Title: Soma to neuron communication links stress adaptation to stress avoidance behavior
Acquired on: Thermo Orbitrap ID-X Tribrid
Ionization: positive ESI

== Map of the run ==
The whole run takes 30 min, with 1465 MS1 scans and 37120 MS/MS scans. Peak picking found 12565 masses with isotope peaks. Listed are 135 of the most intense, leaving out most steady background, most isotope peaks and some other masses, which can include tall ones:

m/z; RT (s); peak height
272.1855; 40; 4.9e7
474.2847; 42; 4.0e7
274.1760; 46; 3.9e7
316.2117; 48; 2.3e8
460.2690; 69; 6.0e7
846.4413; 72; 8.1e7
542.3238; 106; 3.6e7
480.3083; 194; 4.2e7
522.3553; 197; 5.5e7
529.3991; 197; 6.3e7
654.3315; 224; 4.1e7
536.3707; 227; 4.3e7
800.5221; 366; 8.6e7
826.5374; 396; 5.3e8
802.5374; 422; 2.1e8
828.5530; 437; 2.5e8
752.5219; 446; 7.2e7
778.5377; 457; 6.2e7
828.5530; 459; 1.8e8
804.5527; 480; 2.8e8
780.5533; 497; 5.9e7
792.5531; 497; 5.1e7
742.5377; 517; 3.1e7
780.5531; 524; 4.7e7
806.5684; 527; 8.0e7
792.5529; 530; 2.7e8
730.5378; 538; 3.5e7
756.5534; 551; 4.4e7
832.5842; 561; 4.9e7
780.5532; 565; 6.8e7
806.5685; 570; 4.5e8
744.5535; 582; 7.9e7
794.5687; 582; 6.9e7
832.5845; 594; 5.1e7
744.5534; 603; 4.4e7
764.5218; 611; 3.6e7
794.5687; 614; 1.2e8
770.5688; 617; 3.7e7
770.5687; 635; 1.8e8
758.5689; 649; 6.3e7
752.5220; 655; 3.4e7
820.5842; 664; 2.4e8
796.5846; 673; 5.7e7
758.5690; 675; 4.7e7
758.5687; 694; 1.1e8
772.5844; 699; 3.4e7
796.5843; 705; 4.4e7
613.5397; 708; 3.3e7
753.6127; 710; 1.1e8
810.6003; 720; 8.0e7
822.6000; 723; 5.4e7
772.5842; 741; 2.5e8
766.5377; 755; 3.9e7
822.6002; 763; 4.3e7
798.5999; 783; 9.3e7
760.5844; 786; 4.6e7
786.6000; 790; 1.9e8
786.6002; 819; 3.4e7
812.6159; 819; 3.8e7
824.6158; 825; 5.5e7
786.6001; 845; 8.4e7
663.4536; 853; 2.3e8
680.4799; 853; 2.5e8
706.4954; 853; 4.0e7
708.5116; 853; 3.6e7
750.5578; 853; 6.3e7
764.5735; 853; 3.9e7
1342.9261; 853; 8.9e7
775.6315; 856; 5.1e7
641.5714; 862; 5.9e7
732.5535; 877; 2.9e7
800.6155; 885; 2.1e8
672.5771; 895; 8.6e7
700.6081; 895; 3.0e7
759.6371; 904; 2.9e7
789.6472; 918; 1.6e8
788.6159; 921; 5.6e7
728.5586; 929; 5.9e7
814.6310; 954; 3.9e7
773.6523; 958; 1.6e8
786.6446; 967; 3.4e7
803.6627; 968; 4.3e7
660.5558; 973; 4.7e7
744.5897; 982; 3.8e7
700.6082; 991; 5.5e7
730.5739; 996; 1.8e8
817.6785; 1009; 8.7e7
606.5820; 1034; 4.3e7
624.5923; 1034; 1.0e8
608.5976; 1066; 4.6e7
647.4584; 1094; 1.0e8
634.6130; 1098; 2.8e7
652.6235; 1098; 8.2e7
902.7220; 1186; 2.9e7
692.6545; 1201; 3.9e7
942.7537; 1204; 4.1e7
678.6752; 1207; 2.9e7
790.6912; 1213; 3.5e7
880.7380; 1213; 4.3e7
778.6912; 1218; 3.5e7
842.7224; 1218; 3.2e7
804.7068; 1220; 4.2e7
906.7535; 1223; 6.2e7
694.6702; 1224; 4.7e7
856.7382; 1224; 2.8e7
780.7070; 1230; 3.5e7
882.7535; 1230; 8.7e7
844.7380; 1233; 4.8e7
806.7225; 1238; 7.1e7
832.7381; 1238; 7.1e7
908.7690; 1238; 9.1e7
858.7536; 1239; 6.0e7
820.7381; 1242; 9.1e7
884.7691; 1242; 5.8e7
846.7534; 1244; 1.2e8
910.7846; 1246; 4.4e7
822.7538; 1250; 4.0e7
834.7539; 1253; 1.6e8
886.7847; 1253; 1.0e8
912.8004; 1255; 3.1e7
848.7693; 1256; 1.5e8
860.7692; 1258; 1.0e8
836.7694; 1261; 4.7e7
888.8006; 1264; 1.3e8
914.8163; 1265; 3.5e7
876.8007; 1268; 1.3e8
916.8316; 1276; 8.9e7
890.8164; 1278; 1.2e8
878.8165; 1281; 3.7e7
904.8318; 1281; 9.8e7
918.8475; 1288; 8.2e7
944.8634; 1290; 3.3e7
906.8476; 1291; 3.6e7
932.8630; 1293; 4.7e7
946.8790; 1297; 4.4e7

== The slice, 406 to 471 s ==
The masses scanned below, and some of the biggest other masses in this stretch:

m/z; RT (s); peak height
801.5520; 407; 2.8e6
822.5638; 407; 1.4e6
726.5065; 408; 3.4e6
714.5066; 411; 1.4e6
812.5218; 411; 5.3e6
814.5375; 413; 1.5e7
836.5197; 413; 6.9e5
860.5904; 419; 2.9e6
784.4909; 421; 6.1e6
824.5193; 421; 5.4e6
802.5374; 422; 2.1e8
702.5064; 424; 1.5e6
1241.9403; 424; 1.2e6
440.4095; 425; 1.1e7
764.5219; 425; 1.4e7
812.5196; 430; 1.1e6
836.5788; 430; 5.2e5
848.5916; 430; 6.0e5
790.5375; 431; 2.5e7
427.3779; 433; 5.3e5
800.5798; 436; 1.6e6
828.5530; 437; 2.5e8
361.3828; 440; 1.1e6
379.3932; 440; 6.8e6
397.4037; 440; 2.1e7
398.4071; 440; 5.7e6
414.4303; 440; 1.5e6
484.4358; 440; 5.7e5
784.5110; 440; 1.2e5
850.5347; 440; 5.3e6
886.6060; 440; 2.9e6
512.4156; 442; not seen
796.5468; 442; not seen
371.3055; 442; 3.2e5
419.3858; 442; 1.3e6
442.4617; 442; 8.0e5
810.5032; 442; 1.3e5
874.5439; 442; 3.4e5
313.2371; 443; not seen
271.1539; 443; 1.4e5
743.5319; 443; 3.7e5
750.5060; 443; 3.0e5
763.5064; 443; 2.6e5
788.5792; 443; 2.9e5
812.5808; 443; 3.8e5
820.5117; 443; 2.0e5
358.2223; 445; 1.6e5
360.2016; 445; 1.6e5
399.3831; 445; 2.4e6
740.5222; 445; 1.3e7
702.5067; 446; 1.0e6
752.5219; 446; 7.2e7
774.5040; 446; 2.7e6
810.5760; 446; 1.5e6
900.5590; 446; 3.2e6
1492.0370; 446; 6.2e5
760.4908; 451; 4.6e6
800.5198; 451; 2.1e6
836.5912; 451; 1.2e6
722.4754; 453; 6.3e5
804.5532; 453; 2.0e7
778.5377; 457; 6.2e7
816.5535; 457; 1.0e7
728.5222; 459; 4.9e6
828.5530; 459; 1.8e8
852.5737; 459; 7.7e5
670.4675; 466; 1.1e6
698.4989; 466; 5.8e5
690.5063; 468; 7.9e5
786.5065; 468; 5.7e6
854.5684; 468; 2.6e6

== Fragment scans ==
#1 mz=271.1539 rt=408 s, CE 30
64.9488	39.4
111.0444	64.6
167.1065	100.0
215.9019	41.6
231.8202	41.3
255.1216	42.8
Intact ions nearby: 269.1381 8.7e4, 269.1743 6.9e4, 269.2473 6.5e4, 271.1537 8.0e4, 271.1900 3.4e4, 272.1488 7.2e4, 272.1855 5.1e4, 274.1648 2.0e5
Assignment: Ion formula probably C14H23O5+. Another ion of the same compound would help confirm this. Confidence 0.66.
Peaks: m/z 255.1216 C13H19O5+; m/z 167.1065 C10H15O2+; m/z 111.0444 C6H7O2+

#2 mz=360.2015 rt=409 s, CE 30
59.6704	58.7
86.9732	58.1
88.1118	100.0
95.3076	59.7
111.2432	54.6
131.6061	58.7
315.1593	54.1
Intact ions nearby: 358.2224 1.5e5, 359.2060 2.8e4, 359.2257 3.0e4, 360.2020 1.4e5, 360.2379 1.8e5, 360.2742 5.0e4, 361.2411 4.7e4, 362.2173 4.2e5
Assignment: Ion formula probably C17H30NO7+. Another ion of the same compound would help confirm this. Much of the strong signal is not assigned to this ion. The spectrum may be mixed.

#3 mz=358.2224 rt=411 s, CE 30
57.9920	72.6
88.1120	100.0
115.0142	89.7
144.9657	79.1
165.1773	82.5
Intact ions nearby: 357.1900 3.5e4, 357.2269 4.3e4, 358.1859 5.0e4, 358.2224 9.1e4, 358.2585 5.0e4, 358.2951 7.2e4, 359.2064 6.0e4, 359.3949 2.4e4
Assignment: Ion formula probably C18H32NO6+. A better scan would help confirm this. Much of the strong signal is not assigned to this ion. The spectrum may be mixed.

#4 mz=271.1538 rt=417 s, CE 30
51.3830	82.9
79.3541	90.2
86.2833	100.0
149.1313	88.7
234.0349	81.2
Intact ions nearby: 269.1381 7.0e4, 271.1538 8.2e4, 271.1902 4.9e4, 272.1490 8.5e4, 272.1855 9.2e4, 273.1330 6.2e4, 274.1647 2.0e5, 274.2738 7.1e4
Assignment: Ion formula probably C14H23O5+. Another ion of the same compound would help confirm this. Much of the strong signal is not assigned to this ion.

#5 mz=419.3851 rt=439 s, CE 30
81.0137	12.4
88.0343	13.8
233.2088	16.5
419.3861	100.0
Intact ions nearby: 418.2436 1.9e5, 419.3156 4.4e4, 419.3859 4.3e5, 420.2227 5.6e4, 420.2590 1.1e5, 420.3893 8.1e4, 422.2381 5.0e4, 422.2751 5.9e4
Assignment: Ion formula C26H52NaO2+; adduct and structure open. Another ion of the same compound would help confirm this.

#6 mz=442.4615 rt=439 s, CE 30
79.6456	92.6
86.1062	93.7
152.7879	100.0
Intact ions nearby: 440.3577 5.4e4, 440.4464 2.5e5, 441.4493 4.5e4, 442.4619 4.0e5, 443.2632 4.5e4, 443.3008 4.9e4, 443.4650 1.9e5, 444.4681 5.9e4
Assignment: Ion formula probably C28H60NO2+. A better scan would help confirm this. Much of the strong signal is not assigned to this ion.

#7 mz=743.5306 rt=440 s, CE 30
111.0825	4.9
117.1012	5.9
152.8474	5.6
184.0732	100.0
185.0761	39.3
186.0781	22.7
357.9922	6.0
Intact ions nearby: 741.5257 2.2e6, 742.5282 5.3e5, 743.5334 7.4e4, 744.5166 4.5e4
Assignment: Ion formula probably C40H76N2O8P+. Confidence 0.61.
Peaks: m/z 184.0732 C5H15NO4P+; m/z 117.1012 C5H13N2O+

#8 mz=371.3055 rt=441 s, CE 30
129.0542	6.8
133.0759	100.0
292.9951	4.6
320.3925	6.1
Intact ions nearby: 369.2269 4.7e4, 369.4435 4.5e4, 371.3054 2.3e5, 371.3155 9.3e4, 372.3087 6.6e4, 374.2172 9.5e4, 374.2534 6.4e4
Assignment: Ion formula C24H39N2O+; adduct and structure open. Confidence 0.93.
Peaks: m/z 133.0759 C8H9N2+

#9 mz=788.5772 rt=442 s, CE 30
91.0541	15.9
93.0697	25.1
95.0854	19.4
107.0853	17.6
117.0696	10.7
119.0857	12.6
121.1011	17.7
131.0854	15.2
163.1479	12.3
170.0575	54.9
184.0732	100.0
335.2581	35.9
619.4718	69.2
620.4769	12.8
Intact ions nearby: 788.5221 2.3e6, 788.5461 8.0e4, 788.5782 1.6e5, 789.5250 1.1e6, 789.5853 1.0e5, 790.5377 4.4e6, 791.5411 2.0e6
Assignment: Ion formula probably C43H83NO9P+. A better scan would help confirm this. Confidence 0.70. The spectrum may be mixed.
Peaks: m/z 335.2581 C21H35O3+; m/z 184.0732 C5H15NO4P+; m/z 170.0575 C4H13NO4P+; m/z 163.1479 C12H19+; m/z 131.0854 C10H11+; m/z 121.1011 C9H13+; m/z 119.0857 C9H11+; m/z 117.0696 C9H9+; m/z 107.0853 C8H11+; m/z 95.0854 C7H11+; m/z 93.0697 C7H9+; m/z 91.0541 C7H7+

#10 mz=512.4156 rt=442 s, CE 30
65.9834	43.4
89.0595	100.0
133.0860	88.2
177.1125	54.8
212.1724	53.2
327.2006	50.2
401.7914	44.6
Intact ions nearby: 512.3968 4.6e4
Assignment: C26H58NO8+; most likely C26H54O8 as [M+NH4]+. No structure assigned. Confidence 0.92. Likely class: Organooxygen compounds.
Peaks: m/z 327.2006 C14H31O8+; m/z 177.1125 C8H17O4+; m/z 133.0860 C6H13O3+; m/z 89.0595 C4H9O2+

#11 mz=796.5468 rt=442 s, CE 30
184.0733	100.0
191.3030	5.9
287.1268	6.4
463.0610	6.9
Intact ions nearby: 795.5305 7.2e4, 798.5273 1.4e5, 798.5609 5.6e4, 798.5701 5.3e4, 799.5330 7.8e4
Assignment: Likely the lipid PC 36:5;O (C44H78NO9P, [M+H]+). Confidence 0.82.
Peaks: m/z 287.1268 C17H19O4+; m/z 184.0733 C5H15NO4P+

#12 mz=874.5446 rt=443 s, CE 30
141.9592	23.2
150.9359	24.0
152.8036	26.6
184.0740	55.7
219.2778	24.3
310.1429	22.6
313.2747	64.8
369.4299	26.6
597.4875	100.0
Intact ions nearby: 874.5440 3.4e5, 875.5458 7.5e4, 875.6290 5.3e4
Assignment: Precursor ion composition C45H81NO13P+; no structure assigned.
Peaks: m/z 597.4875 C39H65O4+; m/z 313.2747 C22H35N+•; m/z 310.1429 C19H20NO3+

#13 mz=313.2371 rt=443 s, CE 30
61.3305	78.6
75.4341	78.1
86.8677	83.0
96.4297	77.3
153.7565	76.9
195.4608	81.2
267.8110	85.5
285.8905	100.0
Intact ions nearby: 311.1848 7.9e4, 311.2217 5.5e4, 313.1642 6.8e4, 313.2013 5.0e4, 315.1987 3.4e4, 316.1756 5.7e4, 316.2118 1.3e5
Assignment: Ion formula probably C18H33O4+. Much of the strong signal is not assigned to this ion.

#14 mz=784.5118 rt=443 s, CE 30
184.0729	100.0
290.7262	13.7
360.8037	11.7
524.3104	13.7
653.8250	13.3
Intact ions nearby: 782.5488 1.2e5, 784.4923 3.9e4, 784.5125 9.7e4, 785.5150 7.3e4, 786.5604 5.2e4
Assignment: Likely the lipid PC 34:5;O2 (C42H74NO10P, [M+H]+). Confidence 0.82.
Peaks: m/z 184.0729 C5H15NO4P+

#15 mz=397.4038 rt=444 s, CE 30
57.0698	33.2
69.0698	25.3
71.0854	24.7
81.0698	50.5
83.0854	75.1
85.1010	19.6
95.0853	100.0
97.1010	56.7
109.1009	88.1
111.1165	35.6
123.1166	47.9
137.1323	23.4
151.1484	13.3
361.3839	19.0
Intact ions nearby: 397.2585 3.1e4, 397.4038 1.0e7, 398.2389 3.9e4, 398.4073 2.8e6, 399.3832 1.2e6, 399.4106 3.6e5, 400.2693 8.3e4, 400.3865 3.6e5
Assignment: Appears at about the same time as scan 5, and the two masses fit one molecule, C26H52O2, as [M+Na]+ there and [M+H]+ here. The ion is then C26H53O2+.
Peaks: m/z 151.1484 C11H19+; m/z 137.1323 C10H17+; m/z 123.1166 C9H15+; m/z 111.1165 C8H15+; m/z 109.1009 C8H13+; m/z 97.1010 C7H13+; m/z 95.0853 C7H11+; m/z 85.1010 C6H13+; m/z 83.0854 C6H11+; m/z 81.0698 C6H9+; m/z 71.0854 C5H11+; m/z 69.0698 C5H9+; m/z 57.0698 C4H9+

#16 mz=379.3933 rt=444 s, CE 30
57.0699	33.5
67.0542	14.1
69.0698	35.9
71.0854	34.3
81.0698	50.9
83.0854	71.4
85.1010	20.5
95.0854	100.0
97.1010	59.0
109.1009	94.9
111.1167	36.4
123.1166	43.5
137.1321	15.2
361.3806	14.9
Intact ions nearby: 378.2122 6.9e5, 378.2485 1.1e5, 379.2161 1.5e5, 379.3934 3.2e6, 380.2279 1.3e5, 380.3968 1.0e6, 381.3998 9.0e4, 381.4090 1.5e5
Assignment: Ion formula C26H51O+; adduct and structure open. Confidence 0.95.
Peaks: m/z 137.1321 C10H17+; m/z 123.1166 C9H15+; m/z 111.1167 C8H15+; m/z 109.1009 C8H13+; m/z 97.1010 C7H13+; m/z 95.0854 C7H11+; m/z 85.1010 C6H13+; m/z 83.0854 C6H11+; m/z 81.0698 C6H9+; m/z 71.0854 C5H11+; m/z 69.0698 C5H9+; m/z 67.0542 C5H7+; m/z 57.0699 C4H9+

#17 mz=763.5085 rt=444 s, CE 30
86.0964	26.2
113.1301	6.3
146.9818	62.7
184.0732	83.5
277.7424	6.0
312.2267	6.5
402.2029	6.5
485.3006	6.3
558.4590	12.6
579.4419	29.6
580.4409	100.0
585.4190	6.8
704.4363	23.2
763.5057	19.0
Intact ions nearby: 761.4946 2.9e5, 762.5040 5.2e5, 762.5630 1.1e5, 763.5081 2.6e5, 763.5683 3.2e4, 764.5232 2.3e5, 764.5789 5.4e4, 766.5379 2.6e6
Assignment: Ion formula probably C41H74NNaO8P+. What was isolated is the M+1 isotope of that ion. Confidence 0.56.

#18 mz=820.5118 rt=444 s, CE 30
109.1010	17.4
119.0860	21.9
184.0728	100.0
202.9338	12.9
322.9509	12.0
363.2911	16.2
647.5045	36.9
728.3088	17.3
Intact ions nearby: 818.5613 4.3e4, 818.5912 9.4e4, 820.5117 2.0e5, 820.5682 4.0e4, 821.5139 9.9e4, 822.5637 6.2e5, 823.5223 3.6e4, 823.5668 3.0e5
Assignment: Likely the lipid PS 39:7 (C45H74NO10P, [M+H]+). Confidence 0.74.
Peaks: m/z 363.2911 C26H37N+•; m/z 184.0728 C5H15NO4P+; m/z 119.0860 C9H11+; m/z 109.1010 C8H13+

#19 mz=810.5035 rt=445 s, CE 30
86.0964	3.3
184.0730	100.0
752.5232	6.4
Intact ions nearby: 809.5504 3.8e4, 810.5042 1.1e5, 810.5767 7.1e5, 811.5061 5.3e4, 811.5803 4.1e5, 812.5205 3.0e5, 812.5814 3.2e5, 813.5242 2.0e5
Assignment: Ion formula probably C45H74NNaO8P+. Confidence 0.87. Likely class: Glycerophospholipids. Another ion of the same compound would help confirm this. The spectrum may be mixed.

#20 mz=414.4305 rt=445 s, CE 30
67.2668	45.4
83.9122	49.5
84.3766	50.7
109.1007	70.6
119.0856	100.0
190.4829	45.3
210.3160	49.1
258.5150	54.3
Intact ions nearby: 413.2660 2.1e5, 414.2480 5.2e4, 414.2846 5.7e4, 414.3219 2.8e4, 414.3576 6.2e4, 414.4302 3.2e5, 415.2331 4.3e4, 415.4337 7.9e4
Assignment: Comes out with scan 5, and the two masses fit one molecule, C26H52O2, as [M+Na]+ there and [M+NH4]+ here. The ion is then C26H56NO2+.

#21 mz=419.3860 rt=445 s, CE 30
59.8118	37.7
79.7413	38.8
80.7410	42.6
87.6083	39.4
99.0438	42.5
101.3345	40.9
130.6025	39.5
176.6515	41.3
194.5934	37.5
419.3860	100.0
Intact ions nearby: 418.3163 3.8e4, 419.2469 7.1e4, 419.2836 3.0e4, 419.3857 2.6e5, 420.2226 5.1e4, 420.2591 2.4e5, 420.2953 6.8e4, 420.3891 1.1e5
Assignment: Ion formula C26H52NaO2+; adduct and structure open. Another ion of the same compound would help confirm this. Much of the strong signal is not assigned to this ion.

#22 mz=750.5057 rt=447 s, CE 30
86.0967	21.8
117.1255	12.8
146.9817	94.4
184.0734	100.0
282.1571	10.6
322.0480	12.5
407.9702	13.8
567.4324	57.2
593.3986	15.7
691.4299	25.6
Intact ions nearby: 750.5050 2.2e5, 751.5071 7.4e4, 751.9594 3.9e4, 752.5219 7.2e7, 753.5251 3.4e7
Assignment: Ion formula C40H74NNaO8P+; adduct and structure open. Confidence 0.98.
Peaks: m/z 691.4299 C37H65NaO8P+; m/z 146.9817 C2H5NaO4P+; m/z 86.0967 C5H12N+

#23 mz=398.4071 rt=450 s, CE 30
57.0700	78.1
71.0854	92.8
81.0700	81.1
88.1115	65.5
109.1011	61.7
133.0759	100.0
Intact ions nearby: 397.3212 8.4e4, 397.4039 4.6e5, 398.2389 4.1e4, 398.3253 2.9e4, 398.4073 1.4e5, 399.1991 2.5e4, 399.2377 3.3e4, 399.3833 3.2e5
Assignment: Ion formula probably C26H53O2+. What was isolated is the M+1 isotope of that ion. Confidence 0.77.

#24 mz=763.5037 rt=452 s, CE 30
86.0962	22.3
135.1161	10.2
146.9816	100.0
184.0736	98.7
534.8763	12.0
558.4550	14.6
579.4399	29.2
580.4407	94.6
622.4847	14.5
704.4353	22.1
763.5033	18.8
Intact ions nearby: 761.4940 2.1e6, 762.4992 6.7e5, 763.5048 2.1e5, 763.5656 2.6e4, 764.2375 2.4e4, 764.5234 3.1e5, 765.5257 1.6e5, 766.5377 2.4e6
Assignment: Precursor loses C2H8NO4P to 622.4847. By mass alone: 135.1161 C10H15+, 86.0962 C5H12N+. No formula scored well. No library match.

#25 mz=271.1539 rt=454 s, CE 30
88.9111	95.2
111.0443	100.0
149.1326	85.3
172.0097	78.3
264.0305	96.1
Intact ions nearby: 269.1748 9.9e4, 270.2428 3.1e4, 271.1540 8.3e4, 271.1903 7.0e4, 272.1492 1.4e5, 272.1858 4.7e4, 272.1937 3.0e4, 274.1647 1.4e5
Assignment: Ion formula probably C14H23O5+. Another ion of the same compound would help confirm this. Much of the strong signal is not assigned to this ion.

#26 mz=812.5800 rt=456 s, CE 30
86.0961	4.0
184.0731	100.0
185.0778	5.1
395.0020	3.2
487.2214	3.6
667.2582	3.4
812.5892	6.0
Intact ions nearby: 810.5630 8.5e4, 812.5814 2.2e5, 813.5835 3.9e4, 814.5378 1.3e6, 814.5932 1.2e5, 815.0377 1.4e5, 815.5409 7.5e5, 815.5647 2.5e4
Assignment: Ion formula probably C45H83NO9P+.
Peaks: m/z 184.0731 C5H15NO4P+

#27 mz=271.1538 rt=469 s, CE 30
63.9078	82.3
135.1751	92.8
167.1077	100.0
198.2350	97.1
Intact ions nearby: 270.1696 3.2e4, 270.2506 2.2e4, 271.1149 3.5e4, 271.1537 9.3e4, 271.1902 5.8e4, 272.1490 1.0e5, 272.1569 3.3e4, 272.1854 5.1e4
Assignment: Ion formula probably C14H23O5+. Another ion of the same compound would help confirm this. Much of the strong signal is not assigned to this ion.

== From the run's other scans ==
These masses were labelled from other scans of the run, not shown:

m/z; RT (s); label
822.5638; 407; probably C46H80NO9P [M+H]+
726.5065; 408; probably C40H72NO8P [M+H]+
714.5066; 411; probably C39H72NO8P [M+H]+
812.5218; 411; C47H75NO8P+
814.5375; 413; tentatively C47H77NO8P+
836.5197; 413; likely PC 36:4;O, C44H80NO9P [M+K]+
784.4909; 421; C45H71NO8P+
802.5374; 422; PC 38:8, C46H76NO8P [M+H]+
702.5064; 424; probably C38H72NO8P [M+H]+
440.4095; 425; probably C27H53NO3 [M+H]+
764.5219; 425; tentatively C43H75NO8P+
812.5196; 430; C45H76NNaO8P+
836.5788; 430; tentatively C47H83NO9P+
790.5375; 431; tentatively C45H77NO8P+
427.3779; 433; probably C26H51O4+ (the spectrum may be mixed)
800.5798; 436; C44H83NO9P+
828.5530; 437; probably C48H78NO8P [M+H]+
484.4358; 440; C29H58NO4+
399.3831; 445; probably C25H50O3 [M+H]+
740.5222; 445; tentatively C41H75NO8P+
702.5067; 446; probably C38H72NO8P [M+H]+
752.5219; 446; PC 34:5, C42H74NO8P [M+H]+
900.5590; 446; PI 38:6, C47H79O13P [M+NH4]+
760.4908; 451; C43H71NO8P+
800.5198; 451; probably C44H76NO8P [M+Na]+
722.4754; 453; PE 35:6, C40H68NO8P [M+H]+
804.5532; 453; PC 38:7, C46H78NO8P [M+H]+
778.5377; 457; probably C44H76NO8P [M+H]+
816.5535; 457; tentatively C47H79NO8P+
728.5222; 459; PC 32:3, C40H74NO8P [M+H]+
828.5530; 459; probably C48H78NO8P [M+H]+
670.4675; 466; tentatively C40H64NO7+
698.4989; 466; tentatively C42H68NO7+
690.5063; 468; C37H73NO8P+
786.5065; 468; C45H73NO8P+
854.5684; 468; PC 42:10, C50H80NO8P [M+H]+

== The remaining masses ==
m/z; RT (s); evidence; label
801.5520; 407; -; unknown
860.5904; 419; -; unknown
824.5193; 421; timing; probably [M+Na]+ of the molecule that gives 802.5374 (PC 38:8)
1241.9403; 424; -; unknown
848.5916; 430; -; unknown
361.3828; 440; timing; probably [M+H-2H2O]+ of the molecule that gives 397.4037 (C26H52O2)
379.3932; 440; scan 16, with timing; probably [M+H-H2O]+ of the molecule that gives 397.4037 (C26H52O2)
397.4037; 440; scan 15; C26H53O2+, which with 419.3858, 414.4303, 379.3932 and 361.3828 fits [M+H]+ of C26H52O2
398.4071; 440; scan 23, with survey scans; probably an isotope peak of 397.4037
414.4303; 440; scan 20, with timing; probably [M+NH4]+ of the molecule that gives 397.4037 (C26H52O2)
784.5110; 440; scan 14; likely PC 34:5;O2, C42H74NO10P [M+H]+
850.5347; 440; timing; probably [M+Na]+ of the molecule that gives 828.5530 (C48H78NO8P)
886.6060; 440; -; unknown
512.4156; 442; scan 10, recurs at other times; probably C26H54O8 [M+NH4]+ (not in the survey scan, so doubtful) (perhaps background, or a peak's tail)
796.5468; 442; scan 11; likely PC 36:5;O, C44H78NO9P [M+H]+ (not in the survey scan, so doubtful)
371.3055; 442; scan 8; C24H39N2O+
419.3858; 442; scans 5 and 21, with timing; probably [M+Na]+ of the molecule that gives 397.4037 (C26H52O2)
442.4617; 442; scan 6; tentatively C28H60NO2+ (the spectrum may be mixed)
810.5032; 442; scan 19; tentatively C45H74NNaO8P+ (the spectrum may be mixed)
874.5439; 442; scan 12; C45H81NO13P+
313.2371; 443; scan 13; tentatively C18H33O4+ (the spectrum may be mixed) (not in the survey scan, so doubtful)
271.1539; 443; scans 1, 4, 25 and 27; tentatively C14H23O5+
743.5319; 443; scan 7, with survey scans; probably an isotope peak of 740.5222, and not the ion that its scan alone suggests
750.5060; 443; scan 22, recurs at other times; C40H74NNaO8P+ (perhaps background, or a peak's tail)
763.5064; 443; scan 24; unknown
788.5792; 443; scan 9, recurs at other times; tentatively C43H83NO9P+ (the spectrum may be mixed) (perhaps background, or a peak's tail)
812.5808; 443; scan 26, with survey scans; probably an isotope peak of 810.5760, and not the ion that its scan alone suggests
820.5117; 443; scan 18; likely PS 39:7, C45H74NO10P [M+H]+
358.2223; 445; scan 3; tentatively C18H32NO6+ (the spectrum may be mixed)
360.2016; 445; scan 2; tentatively C17H30NO7+ (the spectrum may be mixed)
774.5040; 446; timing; probably [M+Na]+ of the molecule that gives 752.5219 (PC 34:5)
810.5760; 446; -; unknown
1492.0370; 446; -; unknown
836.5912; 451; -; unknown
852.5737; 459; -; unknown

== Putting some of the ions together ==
- At 422 s, 2 masses probably come from one molecule, PC 38:8 (C46H76NO8P): 802.5374 [M+H]+ and 824.5193 [M+Na]+.
- At 437 s, 2 masses probably come from one molecule, C48H78NO8P: 828.5530 [M+H]+ and 850.5347 [M+Na]+.
- At 440 s, 5 masses probably come from one molecule, C26H52O2: 397.4037 [M+H]+, 419.3858 [M+Na]+, 414.4303 [M+NH4]+, 379.3932 [M+H-H2O]+ and 361.3828 [M+H-2H2O]+.
- At 446 s, 2 masses probably come from one molecule, PC 34:5 (C42H74NO8P): 752.5219 [M+H]+ and 774.5040 [M+Na]+.